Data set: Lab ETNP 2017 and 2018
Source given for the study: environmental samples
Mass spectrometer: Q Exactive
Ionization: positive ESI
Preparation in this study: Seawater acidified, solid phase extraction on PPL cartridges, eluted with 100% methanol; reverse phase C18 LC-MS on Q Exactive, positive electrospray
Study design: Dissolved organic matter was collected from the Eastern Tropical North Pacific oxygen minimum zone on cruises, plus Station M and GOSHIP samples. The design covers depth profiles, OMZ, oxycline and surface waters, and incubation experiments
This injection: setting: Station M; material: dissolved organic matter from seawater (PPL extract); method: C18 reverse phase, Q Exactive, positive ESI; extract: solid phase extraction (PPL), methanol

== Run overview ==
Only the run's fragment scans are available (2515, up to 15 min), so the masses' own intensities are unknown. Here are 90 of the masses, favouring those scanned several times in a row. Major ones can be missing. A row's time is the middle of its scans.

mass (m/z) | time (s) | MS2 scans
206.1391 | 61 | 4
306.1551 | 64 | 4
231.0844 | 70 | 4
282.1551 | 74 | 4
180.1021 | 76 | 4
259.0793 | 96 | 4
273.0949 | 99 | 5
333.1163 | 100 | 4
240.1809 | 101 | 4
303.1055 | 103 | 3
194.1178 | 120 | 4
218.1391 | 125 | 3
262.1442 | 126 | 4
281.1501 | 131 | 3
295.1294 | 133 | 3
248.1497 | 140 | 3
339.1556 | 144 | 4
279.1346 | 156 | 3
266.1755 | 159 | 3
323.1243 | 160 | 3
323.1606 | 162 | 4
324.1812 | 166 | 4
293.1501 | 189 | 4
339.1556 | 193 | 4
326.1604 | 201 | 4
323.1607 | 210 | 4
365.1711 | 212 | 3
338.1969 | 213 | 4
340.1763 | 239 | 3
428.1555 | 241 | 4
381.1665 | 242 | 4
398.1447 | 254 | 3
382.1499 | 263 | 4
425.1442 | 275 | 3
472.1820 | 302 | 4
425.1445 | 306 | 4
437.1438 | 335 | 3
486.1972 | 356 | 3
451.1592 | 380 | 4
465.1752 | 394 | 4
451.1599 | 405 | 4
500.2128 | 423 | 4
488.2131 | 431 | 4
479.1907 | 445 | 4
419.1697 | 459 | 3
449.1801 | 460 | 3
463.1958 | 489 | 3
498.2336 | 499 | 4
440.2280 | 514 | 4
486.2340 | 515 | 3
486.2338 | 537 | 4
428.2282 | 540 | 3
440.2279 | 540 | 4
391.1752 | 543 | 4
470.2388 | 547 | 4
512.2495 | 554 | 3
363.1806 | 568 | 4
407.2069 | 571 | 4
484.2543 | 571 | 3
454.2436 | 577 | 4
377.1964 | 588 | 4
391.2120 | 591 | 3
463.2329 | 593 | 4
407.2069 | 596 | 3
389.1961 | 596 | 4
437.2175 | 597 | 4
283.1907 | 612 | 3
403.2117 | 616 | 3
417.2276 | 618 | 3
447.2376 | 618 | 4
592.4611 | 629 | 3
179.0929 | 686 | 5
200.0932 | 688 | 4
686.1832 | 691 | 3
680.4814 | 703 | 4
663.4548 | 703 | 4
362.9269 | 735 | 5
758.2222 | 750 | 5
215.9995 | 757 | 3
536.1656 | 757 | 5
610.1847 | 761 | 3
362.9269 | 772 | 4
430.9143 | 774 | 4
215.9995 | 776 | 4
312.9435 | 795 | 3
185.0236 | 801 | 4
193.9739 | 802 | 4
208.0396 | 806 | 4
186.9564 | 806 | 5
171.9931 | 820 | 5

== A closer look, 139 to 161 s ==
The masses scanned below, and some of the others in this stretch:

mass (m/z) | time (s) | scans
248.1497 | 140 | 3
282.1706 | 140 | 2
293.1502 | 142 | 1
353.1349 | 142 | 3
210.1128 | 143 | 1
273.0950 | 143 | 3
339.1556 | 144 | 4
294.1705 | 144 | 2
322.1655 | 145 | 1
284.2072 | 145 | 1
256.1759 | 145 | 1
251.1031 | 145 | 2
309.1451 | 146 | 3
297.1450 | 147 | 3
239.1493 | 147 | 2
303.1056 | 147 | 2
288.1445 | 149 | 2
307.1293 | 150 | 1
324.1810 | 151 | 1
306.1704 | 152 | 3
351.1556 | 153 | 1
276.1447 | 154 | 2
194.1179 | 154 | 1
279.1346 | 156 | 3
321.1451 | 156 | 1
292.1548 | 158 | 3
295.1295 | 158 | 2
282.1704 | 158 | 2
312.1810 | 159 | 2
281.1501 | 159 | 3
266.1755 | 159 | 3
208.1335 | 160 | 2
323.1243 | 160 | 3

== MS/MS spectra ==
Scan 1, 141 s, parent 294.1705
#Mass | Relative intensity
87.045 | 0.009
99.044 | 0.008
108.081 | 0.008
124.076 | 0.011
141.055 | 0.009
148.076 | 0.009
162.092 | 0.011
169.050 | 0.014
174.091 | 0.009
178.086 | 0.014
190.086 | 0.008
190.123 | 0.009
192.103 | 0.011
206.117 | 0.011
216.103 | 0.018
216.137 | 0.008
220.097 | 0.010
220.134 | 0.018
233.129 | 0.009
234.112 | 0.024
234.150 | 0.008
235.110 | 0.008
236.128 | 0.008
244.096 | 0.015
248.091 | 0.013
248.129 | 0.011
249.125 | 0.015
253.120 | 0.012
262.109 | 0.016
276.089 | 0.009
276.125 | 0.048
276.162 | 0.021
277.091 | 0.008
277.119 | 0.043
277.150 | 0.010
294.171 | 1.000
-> Tentative composition C16H24NO4+.

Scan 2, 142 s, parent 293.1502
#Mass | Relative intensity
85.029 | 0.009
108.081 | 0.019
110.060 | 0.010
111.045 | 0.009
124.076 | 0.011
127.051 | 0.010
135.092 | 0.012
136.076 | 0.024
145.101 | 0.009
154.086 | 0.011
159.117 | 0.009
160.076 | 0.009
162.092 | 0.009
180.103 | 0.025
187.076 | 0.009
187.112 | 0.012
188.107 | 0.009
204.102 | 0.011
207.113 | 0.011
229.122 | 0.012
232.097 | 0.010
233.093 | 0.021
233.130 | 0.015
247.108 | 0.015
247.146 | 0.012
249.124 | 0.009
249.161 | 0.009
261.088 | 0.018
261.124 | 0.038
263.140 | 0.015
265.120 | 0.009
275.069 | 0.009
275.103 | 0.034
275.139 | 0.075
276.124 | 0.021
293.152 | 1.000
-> C15H21N2O4+; most likely C15H20N2O4 as [M+H]+. No structure assigned. (p = 0.78).
Peak assignments: 293.152 C15H21N2O4+ precursor; 276.124 C15H18NO4+ (loss of NH3); 275.139 C15H19N2O3+ (loss of H2O); 263.140 C14H19N2O3+ (loss of CH2O); 261.124 C14H17N2O3+ (loss of CH4O); 249.124 C13H17N2O3+ (loss of C2H4O); 247.108 C13H15N2O3+ (loss of C2H6O); 233.130 C13H17N2O2+ (loss of C2H4O2); 233.093 C12H13N2O3+ (loss of C3H8O); 232.097 C13H14NO3+ (loss of C2H7NO); 207.113 C11H15N2O2+ (loss of C4H6O2); 204.102 C12H14NO2+ (loss of C3H7NO2); 188.107 C12H14NO+ (loss of C3H7NO3); 187.112 C13H15O+ (loss of C2H6N2O3); 187.076 C12H11O2+ (loss of C3H10N2O2); 180.103 C10H14NO2+ (loss of C5H7NO2); 162.092 C10H12NO+ (loss of C5H9NO3); 160.076 C10H10NO+ (loss of C5H11NO3); 159.117 C12H15+ (loss of C3H6N2O4); 154.086 C8H12NO2+ (loss of C7H9NO2); 145.101 C11H13+ (loss of C4H8N2O4); 136.076 C8H10NO+ (loss of C7H11NO3); 135.092 C8H11N2+ (loss of C7H10O4); 127.051 C5H7N2O2+ (loss of C10H14O2); 124.076 C7H10NO+ (loss of C8H11NO3); 111.045 C6H7O2+ (loss of C9H14N2O2); 110.060 C6H8NO+ (loss of C9H13NO3); 108.081 C7H10N+ (loss of C8H11NO4); 85.029 C4H5O2+

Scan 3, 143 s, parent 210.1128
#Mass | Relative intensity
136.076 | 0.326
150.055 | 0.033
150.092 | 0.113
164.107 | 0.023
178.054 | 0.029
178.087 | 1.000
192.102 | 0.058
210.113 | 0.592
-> C11H16NO3+; most likely C11H15NO3 as [M+H]+. No structure assigned. (p = 0.82).
Peak assignments: 210.113 C11H16NO3+ precursor; 192.102 C11H14NO2+ (loss of H2O); 178.087 C10H12NO2+ (loss of CH4O); 150.092 C9H12NO+ (loss of C2H4O2); 136.076 C8H10NO+ (loss of C3H6O2)

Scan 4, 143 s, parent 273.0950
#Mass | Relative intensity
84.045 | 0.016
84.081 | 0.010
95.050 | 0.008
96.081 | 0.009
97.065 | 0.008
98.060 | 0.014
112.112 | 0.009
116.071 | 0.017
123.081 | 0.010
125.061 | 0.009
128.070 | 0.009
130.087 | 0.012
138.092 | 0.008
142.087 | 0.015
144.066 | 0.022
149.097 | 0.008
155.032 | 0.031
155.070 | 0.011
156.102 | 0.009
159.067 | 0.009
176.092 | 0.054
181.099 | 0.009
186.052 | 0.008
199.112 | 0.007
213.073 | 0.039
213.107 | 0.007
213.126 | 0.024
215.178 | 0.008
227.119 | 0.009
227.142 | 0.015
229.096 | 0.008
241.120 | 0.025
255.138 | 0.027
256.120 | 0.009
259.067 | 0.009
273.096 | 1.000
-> Precursor loses C2H4O2 to 213.073. Low-mass fragments fit 159.067 C8H7N4+, 155.070 C8H11O3+, 149.097 C10H13O+, 144.066 C6H10NO3+, 142.087 C7H12NO2+, 130.087 C6H12NO2+, 128.070 C6H10NO2+, 123.081 C8H11O+, 116.071 C5H10NO2+, 98.060 C5H8NO+, 97.065 C6H9O+, 96.081 C6H10N+, 95.050 C6H7O+, 84.081 C5H10N+, 84.045 C4H6NO+.

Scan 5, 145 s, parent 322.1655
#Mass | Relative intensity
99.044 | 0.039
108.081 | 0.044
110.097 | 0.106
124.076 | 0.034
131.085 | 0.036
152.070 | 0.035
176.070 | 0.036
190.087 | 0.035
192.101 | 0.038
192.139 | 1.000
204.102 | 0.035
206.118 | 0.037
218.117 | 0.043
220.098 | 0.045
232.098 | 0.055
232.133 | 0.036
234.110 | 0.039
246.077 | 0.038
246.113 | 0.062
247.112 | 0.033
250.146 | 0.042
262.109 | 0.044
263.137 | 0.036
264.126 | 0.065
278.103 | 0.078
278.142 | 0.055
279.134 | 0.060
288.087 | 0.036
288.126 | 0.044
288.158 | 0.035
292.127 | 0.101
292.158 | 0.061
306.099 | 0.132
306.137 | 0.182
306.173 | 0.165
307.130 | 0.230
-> C17H24NO5+; most likely C17H23NO5 as [M+H]+. No structure assigned. (p = 0.81).
Peak assignments: 278.103 C14H16NO5+ (loss of C3H8); 262.109 C14H16NO4+ (loss of C3H8O); 246.113 C14H16NO3+ (loss of C3H8O2); 232.098 C13H14NO3+ (loss of C4H10O2); 220.098 C12H14NO3+ (loss of C5H10O2); 218.117 C13H16NO2+ (loss of C4H8O3); 192.139 C12H18NO+ (loss of C5H6O4); 110.097 C7H12N+; 108.081 C7H10N+

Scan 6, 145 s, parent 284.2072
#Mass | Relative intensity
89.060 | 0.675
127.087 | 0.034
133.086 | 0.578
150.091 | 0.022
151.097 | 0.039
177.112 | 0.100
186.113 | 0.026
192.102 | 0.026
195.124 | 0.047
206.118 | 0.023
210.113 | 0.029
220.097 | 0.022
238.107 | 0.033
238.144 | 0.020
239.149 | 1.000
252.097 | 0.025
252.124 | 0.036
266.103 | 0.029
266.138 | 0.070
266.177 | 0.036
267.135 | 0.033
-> [M+NH4]+ of C12H26O6; best candidate, uncertain: 3,6,9,12,15-Pentaoxaheptadecan-1-ol, CCOCCOCCOCCOCCOCCO. (p = 0.52). Likely class: Organooxygen compounds.
Possible structures for C12H26O6 [M+NH4]+ (probability): 3,6,9,12,15-Pentaoxaheptadecan-1-ol, CCOCCOCCOCCOCCOCCO 52%; not listed 48%
Peak assignments: 239.149 C10H23O6+ (loss of C2H7N); 195.124 C8H19O5+ (loss of C4H11NO); 133.086 C6H13O3+; 89.060 C4H9O2+

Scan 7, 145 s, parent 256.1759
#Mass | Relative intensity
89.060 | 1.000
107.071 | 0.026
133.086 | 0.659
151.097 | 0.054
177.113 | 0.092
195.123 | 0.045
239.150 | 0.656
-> [M+NH4]+ of C10H22O6: pentaethylene glycol, OCCOCCOCCOCCOCCO. (p = 0.91). Likely class: Organooxygen compounds.
Possible structures for C10H22O6 [M+NH4]+ (probability): pentaethylene glycol, OCCOCCOCCOCCOCCO 91%; not listed 9%
Peak assignments: 239.150 C10H23O6+ (loss of NH3); 195.123 C8H19O5+ (loss of C2H7NO); 177.113 C8H17O4+; 151.097 C6H15O4+ (loss of C4H11NO2); 133.086 C6H13O3+; 89.060 C4H9O2+

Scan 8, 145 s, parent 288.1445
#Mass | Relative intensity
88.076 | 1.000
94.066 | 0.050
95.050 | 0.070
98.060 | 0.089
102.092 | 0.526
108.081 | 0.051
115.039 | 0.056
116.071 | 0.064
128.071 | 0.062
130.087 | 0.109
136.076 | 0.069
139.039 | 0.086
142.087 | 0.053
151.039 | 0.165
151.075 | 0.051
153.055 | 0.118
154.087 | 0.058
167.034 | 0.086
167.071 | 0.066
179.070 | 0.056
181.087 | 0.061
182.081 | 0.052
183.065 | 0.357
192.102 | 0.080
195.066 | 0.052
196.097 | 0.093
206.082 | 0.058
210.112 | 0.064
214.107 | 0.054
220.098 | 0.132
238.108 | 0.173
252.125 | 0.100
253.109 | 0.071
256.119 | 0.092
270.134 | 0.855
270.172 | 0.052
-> Composition C13H22NO6+; not identified further. (p = 0.99).
Peak assignments: 270.134 C13H20NO5+ (loss of H2O); 256.119 C12H18NO5+ (loss of CH4O); 238.108 C12H16NO4+; 220.098 C12H14NO3+; 214.107 C10H16NO4+ (loss of C3H6O2); 210.112 C11H16NO3+ (loss of C2H6O3); 206.082 C11H12NO3+; 196.097 C10H14NO3+ (loss of C3H8O3); 195.066 C10H11O4+; 192.102 C11H14NO2+; 183.065 C9H11O4+ (loss of C4H11NO2); 182.081 C9H12NO3+ (loss of C4H10O3); 181.087 C10H13O3+ (loss of C3H9NO3); 179.070 C10H11O3+; 167.071 C9H11O3+ (loss of C4H11NO3); 154.087 C8H12NO2+ (loss of C5H10O4); 153.055 C8H9O3+ (loss of C5H13NO3); 151.075 C9H11O2+ (loss of C4H11NO4); 151.039 C8H7O3+; 142.087 C7H12NO2+ (loss of C6H10O4); 139.039 C7H7O3+ (loss of C6H15NO3); 136.076 C8H10NO+ (loss of C5H12O5); 130.087 C6H12NO2+ (loss of C7H10O4); 128.071 C6H10NO2+ (loss of C7H12O4); 116.071 C5H10NO2+ (loss of C8H12O4); 115.039 C5H7O3+ (loss of C8H15NO3); 108.081 C7H10N+ (loss of C6H12O6); 102.092 C5H12NO+ (loss of C8H10O5); 98.060 C5H8NO+ (loss of C8H14O5); 95.050 C6H7O+ (loss of C7H15NO5); 94.066 C6H8N+ (loss of C7H14O6); 88.076 C4H10NO+

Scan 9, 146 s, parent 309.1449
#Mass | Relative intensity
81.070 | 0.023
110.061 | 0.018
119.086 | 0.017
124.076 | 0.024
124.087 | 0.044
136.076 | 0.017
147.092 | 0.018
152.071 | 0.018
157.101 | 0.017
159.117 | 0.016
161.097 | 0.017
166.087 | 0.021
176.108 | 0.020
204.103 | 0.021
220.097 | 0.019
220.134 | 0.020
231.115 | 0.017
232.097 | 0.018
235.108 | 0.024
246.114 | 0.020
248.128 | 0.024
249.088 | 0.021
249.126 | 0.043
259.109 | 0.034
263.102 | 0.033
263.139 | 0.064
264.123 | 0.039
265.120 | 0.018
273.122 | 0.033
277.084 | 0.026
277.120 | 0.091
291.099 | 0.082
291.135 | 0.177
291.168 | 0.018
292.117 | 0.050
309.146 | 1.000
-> Composition C15H21N2O5+; not identified further. (p = 1.00).
Peak assignments: 309.146 C15H21N2O5+ precursor; 292.117 C15H18NO5+ (loss of NH3); 291.135 C15H19N2O4+ (loss of H2O); 277.120 C14H17N2O4+ (loss of CH4O); 264.123 C14H18NO4+ (loss of CH3NO); 263.139 C14H19N2O3+ (loss of CH2O2); 263.102 C13H15N2O4+ (loss of C2H6O); 259.109 C14H15N2O3+; 249.088 C12H13N2O4+ (loss of C3H8O); 248.128 C14H18NO3+ (loss of CH3NO2); 246.114 C14H16NO3+ (loss of CH5NO2); 235.108 C12H15N2O3+ (loss of C3H6O2); 232.097 C13H14NO3+ (loss of C2H7NO2); 220.134 C13H18NO2+ (loss of C2H3NO3); 220.097 C12H14NO3+ (loss of C3H7NO2); 204.103 C12H14NO2+ (loss of C3H7NO3); 176.108 C11H14NO+ (loss of C4H7NO4); 166.087 C9H12NO2+ (loss of C6H9NO3); 161.097 C11H13O+ (loss of C4H8N2O4); 159.117 C12H15+ (loss of C3H6N2O5); 157.101 C12H13+ (loss of C3H8N2O5); 152.071 C8H10NO2+ (loss of C7H11NO3); 147.092 C9H11N2+ (loss of C6H10O5); 136.076 C8H10NO+ (loss of C7H11NO4); 124.076 C7H10NO+ (loss of C8H11NO4); 119.086 C9H11+ (loss of C6H10N2O5); 110.061 C6H8NO+ (loss of C9H13NO4); 81.070 C6H9+

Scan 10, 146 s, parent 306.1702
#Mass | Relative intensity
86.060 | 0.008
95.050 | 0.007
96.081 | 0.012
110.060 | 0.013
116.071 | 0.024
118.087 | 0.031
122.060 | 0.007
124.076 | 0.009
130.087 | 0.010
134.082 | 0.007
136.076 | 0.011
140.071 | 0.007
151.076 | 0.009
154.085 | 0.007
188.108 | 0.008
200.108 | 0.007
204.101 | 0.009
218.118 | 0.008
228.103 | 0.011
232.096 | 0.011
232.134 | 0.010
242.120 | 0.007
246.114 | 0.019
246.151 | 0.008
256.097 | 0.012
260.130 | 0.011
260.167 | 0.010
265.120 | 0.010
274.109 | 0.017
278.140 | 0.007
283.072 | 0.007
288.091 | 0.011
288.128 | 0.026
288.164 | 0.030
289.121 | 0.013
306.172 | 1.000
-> Composition C17H24NO4+; not identified further. (p = 0.95).
Peak assignments: 306.172 C17H24NO4+ precursor; 278.140 C15H20NO4+ (loss of C2H4); 246.114 C14H16NO3+ (loss of C3H8O); 232.134 C14H18NO2+ (loss of C3H6O2); 232.096 C13H14NO3+ (loss of C4H10O); 228.103 C14H14NO2+; 218.118 C13H16NO2+ (loss of C4H8O2); 200.108 C13H14NO+ (loss of C4H10O3); 188.108 C12H14NO+ (loss of C5H10O3); 151.076 C9H11O2+ (loss of C8H13NO2); 140.071 C7H10NO2+ (loss of C10H14O2); 136.076 C8H10NO+ (loss of C9H14O3); 134.082 C5H12NO3+ (loss of C12H12O); 130.087 C6H12NO2+ (loss of C11H12O2); 124.076 C7H10NO+ (loss of C10H14O3); 122.060 C7H8NO+ (loss of C10H16O3); 118.087 C5H12NO2+ (loss of C12H12O2); 116.071 C5H10NO2+ (loss of C12H14O2); 110.060 C6H8NO+ (loss of C11H16O3); 96.081 C6H10N+; 95.050 C6H7O+; 86.060 C4H8NO+

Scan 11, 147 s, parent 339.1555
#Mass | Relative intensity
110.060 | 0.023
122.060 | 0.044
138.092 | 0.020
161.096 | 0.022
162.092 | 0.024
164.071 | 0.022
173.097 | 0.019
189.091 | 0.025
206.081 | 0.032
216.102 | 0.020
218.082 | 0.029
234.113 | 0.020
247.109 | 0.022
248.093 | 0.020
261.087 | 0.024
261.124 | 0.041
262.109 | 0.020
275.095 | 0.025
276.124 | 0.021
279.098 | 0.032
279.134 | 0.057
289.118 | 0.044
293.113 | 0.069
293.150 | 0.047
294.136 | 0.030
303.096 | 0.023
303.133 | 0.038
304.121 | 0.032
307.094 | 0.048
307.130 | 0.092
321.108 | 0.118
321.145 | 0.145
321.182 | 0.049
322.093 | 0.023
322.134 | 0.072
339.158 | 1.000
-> Composition C16H23N2O6+; not identified further. This ion alone may not settle the call. (p = 0.98).
Peak assignments: 339.158 C16H23N2O6+ precursor; 321.145 C16H21N2O5+ (loss of H2O); 307.130 C15H19N2O5+ (loss of CH4O); 293.150 C15H21N2O4+ (loss of CH2O2); 293.113 C14H17N2O5+ (loss of C2H6O); 289.118 C15H17N2O4+; 279.134 C14H19N2O4+ (loss of C2H4O2); 279.098 C13H15N2O5+ (loss of C3H8O); 276.124 C15H18NO4+ (loss of CH5NO2); 261.124 C14H17N2O3+ (loss of C2H6O3); 261.087 C13H13N2O4+; 248.093 C13H14NO4+ (loss of C3H9NO2); 234.113 C13H16NO3+ (loss of C3H7NO3); 218.082 C12H12NO3+ (loss of C4H11NO3); 216.102 C13H14NO2+ (loss of C3H9NO4); 206.081 C11H12NO3+ (loss of C5H11NO3); 189.091 C12H13O2+ (loss of C4H10N2O4); 173.097 C12H13O+ (loss of C4H10N2O5); 164.071 C9H10NO2+ (loss of C7H13NO4); 162.092 C10H12NO+ (loss of C6H11NO5); 161.096 C11H13O+ (loss of C5H10N2O5); 138.092 C8H12NO+; 122.060 C7H8NO+; 110.060 C6H8NO+

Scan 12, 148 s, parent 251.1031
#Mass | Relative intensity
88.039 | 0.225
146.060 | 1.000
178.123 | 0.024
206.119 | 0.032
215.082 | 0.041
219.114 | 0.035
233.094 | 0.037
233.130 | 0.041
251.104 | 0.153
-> Composition C12H15N2O4+; not identified further. (p = 1.00).
Peak assignments: 251.104 C12H15N2O4+ precursor; 215.082 C12H11N2O2+ (loss of 2 H2O); 146.060 C9H8NO+ (loss of C3H7NO3); 88.039 C3H6NO2+ (loss of C9H9NO2)

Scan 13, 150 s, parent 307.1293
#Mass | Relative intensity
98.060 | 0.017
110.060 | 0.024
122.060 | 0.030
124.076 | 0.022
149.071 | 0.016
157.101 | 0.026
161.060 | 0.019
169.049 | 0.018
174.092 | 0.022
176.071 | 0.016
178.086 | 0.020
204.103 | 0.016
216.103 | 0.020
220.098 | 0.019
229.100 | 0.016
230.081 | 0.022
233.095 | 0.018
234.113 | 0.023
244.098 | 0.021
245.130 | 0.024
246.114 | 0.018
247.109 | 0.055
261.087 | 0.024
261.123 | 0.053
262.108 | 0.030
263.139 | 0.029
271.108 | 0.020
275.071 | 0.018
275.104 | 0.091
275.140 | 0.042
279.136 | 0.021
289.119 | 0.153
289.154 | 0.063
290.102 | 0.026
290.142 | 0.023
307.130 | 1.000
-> Composition C15H19N2O5+; not identified further. (p = 0.99).
Peak assignments: 307.130 C15H19N2O5+ precursor; 290.102 C15H16NO5+ (loss of NH3); 289.119 C15H17N2O4+ (loss of H2O); 275.104 C14H15N2O4+ (loss of CH4O); 271.108 C15H15N2O3+ (loss of 2 H2O); 263.139 C14H19N2O3+ (loss of CO2); 262.108 C14H16NO4+ (loss of CH3NO); 261.087 C13H13N2O4+ (loss of C2H6O); 245.130 C14H17N2O2+ (loss of CH2O3); 244.098 C14H14NO3+ (loss of CH5NO2); 234.113 C13H16NO3+ (loss of C2H3NO2); 230.081 C13H12NO3+ (loss of C2H7NO2); 216.103 C13H14NO2+ (loss of C2H5NO3); 204.103 C12H14NO2+ (loss of C3H5NO3); 178.086 C10H12NO2+ (loss of C5H7NO3); 176.071 C10H10NO2+ (loss of C5H9NO3); 174.092 C11H12NO+ (loss of C4H7NO4); 169.049 C8H9O4+ (loss of C7H10N2O); 161.060 C10H9O2+ (loss of C5H10N2O3); 157.101 C12H13+ (loss of C3H6N2O5); 149.071 C8H9N2O+ (loss of C7H10O4); 124.076 C7H10NO+ (loss of C8H9NO4); 122.060 C7H8NO+ (loss of C8H11NO4); 110.060 C6H8NO+ (loss of C9H11NO4); 98.060 C5H8NO+

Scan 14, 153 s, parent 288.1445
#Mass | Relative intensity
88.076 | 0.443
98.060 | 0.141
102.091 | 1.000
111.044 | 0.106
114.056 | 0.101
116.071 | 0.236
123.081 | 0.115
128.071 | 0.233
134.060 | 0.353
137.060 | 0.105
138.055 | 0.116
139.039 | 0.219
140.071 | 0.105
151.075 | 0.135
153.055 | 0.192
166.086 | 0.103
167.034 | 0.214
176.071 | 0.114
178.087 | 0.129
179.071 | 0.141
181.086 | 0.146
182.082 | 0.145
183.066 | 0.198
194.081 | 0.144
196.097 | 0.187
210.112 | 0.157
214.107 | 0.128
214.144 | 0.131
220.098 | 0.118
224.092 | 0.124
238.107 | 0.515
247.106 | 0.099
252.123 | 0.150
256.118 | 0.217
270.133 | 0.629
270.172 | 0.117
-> C13H22NO6+; most likely C13H21NO6 as [M+H]+. No structure assigned. (p = 0.71).
Peak assignments: 270.133 C13H20NO5+ (loss of H2O); 256.118 C12H18NO5+ (loss of CH4O); 252.123 C13H18NO4+ (loss of 2 H2O); 224.092 C11H14NO4+; 220.098 C12H14NO3+; 214.144 C11H20NO3+ (loss of C2H2O3); 210.112 C11H16NO3+ (loss of C2H6O3); 196.097 C10H14NO3+ (loss of C3H8O3); 194.081 C10H12NO3+; 183.066 C9H11O4+ (loss of C4H11NO2); 182.082 C9H12NO3+ (loss of C4H10O3); 181.086 C10H13O3+ (loss of C3H9NO3); 179.071 C10H11O3+; 178.087 C10H12NO2+; 176.071 C10H10NO2+; 166.086 C9H12NO2+ (loss of C4H10O4); 153.055 C8H9O3+ (loss of C5H13NO3); 151.075 C9H11O2+ (loss of C4H11NO4); 140.071 C7H10NO2+ (loss of C6H12O4); 139.039 C7H7O3+ (loss of C6H15NO3); 138.055 C7H8NO2+ (loss of C6H14O4); 137.060 C8H9O2+ (loss of C5H13NO4); 134.060 C8H8NO+; 128.071 C6H10NO2+ (loss of C7H12O4); 123.081 C8H11O+ (loss of C5H11NO5); 116.071 C5H10NO2+ (loss of C8H12O4); 114.056 C5H8NO2+ (loss of C8H14O4); 111.044 C6H7O2+ (loss of C7H15NO4); 102.091 C5H12NO+ (loss of C8H10O5); 98.060 C5H8NO+ (loss of C8H14O5); 88.076 C4H10NO+

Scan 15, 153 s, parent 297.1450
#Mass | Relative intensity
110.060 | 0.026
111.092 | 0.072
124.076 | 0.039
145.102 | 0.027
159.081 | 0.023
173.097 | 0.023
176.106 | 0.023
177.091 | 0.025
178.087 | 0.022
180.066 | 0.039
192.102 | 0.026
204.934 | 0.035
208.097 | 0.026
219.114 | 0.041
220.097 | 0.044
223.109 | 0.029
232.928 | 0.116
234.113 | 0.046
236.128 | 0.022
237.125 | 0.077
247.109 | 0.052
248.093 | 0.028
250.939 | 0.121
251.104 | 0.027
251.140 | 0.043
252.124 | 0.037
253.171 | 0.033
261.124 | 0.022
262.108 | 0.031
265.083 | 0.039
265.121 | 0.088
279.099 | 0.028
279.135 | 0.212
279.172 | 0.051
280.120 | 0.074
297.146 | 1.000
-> C14H21N2O5+; most likely C14H20N2O5 as [M+H]+. No structure assigned. (p = 0.76).
Peak assignments: 297.146 C14H21N2O5+ precursor; 279.135 C14H19N2O4+ (loss of H2O); 262.108 C14H16NO4+ (loss of H2O + NH3); 261.124 C14H17N2O3+ (loss of 2 H2O); 252.124 C13H18NO4+ (loss of CH3NO); 251.140 C13H19N2O3+ (loss of CH2O2); 251.104 C12H15N2O4+ (loss of C2H6O); 248.093 C13H14NO4+; 247.109 C13H15N2O3+; 237.125 C12H17N2O3+ (loss of C2H4O2); 236.128 C13H18NO3+ (loss of CH3NO2); 234.113 C13H16NO3+ (loss of CH5NO2); 223.109 C11H15N2O3+ (loss of C3H6O2); 220.097 C12H14NO3+ (loss of C2H7NO2); 219.114 C12H15N2O2+ (loss of C2H6O3); 208.097 C11H14NO3+ (loss of C3H7NO2); 192.102 C11H14NO2+ (loss of C3H7NO3); 180.066 C9H10NO3+ (loss of C5H11NO2); 178.087 C10H12NO2+ (loss of C4H9NO3); 177.091 C11H13O2+ (loss of C3H8N2O3); 173.097 C12H13O+ (loss of C2H8N2O4); 159.081 C11H11O+ (loss of C3H10N2O4); 145.102 C11H13+ (loss of C3H8N2O5); 124.076 C7H10NO+ (loss of C7H11NO4); 111.092 C6H11N2+ (loss of C8H10O5); 110.060 C6H8NO+ (loss of C8H13NO4)

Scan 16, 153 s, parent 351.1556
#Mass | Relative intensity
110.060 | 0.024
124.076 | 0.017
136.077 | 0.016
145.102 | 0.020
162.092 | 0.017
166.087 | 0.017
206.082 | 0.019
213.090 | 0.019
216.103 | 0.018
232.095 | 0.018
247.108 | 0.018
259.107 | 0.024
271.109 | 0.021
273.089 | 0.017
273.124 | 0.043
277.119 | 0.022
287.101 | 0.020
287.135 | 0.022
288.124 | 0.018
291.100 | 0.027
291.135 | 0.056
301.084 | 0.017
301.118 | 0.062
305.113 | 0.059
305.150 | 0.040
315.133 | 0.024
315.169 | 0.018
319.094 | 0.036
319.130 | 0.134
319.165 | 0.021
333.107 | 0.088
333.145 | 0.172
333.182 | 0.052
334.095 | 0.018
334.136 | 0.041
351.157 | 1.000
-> Composition C17H23N2O6+; not identified further. (p = 0.97).
Peak assignments: 351.157 C17H23N2O6+ precursor; 333.145 C17H21N2O5+ (loss of H2O); 319.130 C16H19N2O5+ (loss of CH4O); 305.150 C16H21N2O4+ (loss of CH2O2); 305.113 C15H17N2O5+ (loss of C2H6O); 301.118 C16H17N2O4+; 291.135 C15H19N2O4+ (loss of C2H4O2); 288.124 C16H18NO4+ (loss of CH5NO2); 277.119 C14H17N2O4+ (loss of C3H6O2); 273.124 C15H17N2O3+ (loss of C2H6O3); 259.107 C14H15N2O3+ (loss of C3H8O3); 247.108 C13H15N2O3+ (loss of C4H8O3); 216.103 C13H14NO2+ (loss of C4H9NO4); 213.090 C14H13O2+ (loss of C3H10N2O4); 206.082 C11H12NO3+ (loss of C6H11NO3); 166.087 C9H12NO2+ (loss of C8H11NO4); 162.092 C10H12NO+ (loss of C7H11NO5); 145.102 C11H13+; 136.077 C8H10NO+; 124.076 C7H10NO+; 110.060 C6H8NO+

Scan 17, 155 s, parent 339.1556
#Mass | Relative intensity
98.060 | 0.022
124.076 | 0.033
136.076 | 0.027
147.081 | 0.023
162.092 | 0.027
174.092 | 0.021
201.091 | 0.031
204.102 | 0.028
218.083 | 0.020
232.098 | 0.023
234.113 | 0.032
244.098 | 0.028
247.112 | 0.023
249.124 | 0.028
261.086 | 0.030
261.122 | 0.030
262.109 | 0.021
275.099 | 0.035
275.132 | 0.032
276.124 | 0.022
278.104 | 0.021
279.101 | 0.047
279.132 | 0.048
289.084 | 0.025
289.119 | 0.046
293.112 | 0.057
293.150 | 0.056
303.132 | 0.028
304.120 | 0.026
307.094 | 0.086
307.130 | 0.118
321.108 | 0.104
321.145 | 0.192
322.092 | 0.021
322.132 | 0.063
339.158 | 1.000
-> Composition C16H23N2O6+; not identified further. A better scan would help confirm this. (p = 0.92).
Possible structures for C16H22N2O6 [M+H]+ (probability): Pyriferine b, C=C1CCC(OC)C(=O)C1=C(O)C1(C)NC(=O)CCC(N)C(=O)O1 11%; not listed 89%
Peak assignments: 339.158 C16H23N2O6+ precursor; 321.145 C16H21N2O5+ (loss of H2O); 307.130 C15H19N2O5+ (loss of CH4O); 293.150 C15H21N2O4+ (loss of CH2O2); 289.119 C15H17N2O4+; 276.124 C15H18NO4+ (loss of CH5NO2); 262.109 C14H16NO4+ (loss of C2H7NO2); 249.124 C13H17N2O3+ (loss of C3H6O3); 244.098 C14H14NO3+; 234.113 C13H16NO3+ (loss of C3H7NO3); 232.098 C13H14NO3+ (loss of C3H9NO3); 204.102 C12H14NO2+ (loss of C4H9NO4); 201.091 C13H13O2+ (loss of C3H10N2O4); 174.092 C11H12NO+ (loss of C5H11NO5); 162.092 C10H12NO+ (loss of C6H11NO5); 147.081 C10H11O+ (loss of C6H12N2O5); 136.076 C8H10NO+; 124.076 C7H10NO+; 98.060 C5H8NO+

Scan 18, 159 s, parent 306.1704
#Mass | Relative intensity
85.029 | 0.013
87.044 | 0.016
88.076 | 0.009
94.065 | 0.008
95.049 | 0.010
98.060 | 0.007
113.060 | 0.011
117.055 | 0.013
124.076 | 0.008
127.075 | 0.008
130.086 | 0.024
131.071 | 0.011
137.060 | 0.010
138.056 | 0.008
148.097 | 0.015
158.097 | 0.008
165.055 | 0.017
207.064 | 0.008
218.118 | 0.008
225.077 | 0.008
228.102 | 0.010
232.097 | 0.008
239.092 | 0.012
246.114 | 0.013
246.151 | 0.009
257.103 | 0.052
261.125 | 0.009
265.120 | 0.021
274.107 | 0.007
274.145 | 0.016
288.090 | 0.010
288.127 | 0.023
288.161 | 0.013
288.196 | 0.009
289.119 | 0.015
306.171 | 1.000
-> C17H24NO4+; most likely C17H23NO4 as [M+H]+. No structure assigned. (p = 0.71).
Peak assignments: 306.171 C17H24NO4+ precursor; 246.114 C14H16NO3+ (loss of C3H8O); 232.097 C13H14NO3+ (loss of C4H10O); 228.102 C14H14NO2+; 218.118 C13H16NO2+ (loss of C4H8O2); 165.055 C9H9O3+ (loss of C8H15NO); 158.097 C11H12N+ (loss of C6H12O4); 148.097 C6H14NO3+ (loss of C11H10O); 138.056 C7H8NO2+ (loss of C10H16O2); 137.060 C8H9O2+ (loss of C9H15NO2); 131.071 C6H11O3+ (loss of C11H13NO); 130.086 C6H12NO2+ (loss of C11H12O2); 127.075 C7H11O2+ (loss of C10H13NO2); 124.076 C7H10NO+ (loss of C10H14O3); 117.055 C5H9O3+ (loss of C12H15NO); 113.060 C6H9O2+ (loss of C11H15NO2); 98.060 C5H8NO+; 95.049 C6H7O+; 94.065 C6H8N+; 88.076 C4H10NO+; 87.044 C4H7O2+; 85.029 C4H5O2+

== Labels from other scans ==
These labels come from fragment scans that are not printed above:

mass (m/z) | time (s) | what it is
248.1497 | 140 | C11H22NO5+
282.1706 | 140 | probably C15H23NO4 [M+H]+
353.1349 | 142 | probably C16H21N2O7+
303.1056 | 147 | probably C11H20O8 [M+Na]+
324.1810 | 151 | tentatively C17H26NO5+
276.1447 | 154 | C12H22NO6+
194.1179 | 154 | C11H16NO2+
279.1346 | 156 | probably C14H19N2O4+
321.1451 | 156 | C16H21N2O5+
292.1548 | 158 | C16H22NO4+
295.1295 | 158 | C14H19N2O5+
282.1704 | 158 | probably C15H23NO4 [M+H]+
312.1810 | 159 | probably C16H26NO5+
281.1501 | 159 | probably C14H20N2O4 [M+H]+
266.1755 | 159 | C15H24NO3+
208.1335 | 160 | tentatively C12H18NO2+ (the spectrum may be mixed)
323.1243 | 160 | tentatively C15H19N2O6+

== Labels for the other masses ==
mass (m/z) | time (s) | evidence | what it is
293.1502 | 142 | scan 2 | probably C15H20N2O4 [M+H]+
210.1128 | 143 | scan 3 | probably C11H15NO3 [M+H]+
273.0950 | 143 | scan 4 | not assigned
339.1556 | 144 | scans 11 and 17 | probably C16H23N2O6+
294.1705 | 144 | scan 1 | tentatively C16H24NO4+
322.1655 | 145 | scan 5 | probably C17H23NO5 [M+H]+
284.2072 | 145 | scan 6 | tentatively 3,6,9,12,15-Pentaoxaheptadecan-1-ol, C12H26O6 [M+NH4]+, usually a lab contaminant
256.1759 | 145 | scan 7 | pentaethylene glycol, C10H22O6 [M+NH4]+, usually a lab contaminant
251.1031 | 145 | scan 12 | C12H15N2O4+
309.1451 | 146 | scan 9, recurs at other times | C15H21N2O5+ (perhaps background, or a peak's tail)
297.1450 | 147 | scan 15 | probably C14H20N2O5 [M+H]+
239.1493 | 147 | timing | probably [M+H]+ of the molecule that gives 256.1759 (pentaethylene glycol), usually a lab contaminant
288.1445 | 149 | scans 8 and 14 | probably C13H21NO6 [M+H]+
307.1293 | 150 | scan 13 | C15H19N2O5+
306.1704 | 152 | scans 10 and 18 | probably C17H23NO4 [M+H]+
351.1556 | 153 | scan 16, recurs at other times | C17H23N2O6+ (perhaps background, or a peak's tail)

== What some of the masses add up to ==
- At 145 s, 2 masses probably come from one molecule, pentaethylene glycol (C10H22O6), usually a lab contaminant: 256.1759 [M+NH4]+ and 239.1493 [M+H]+.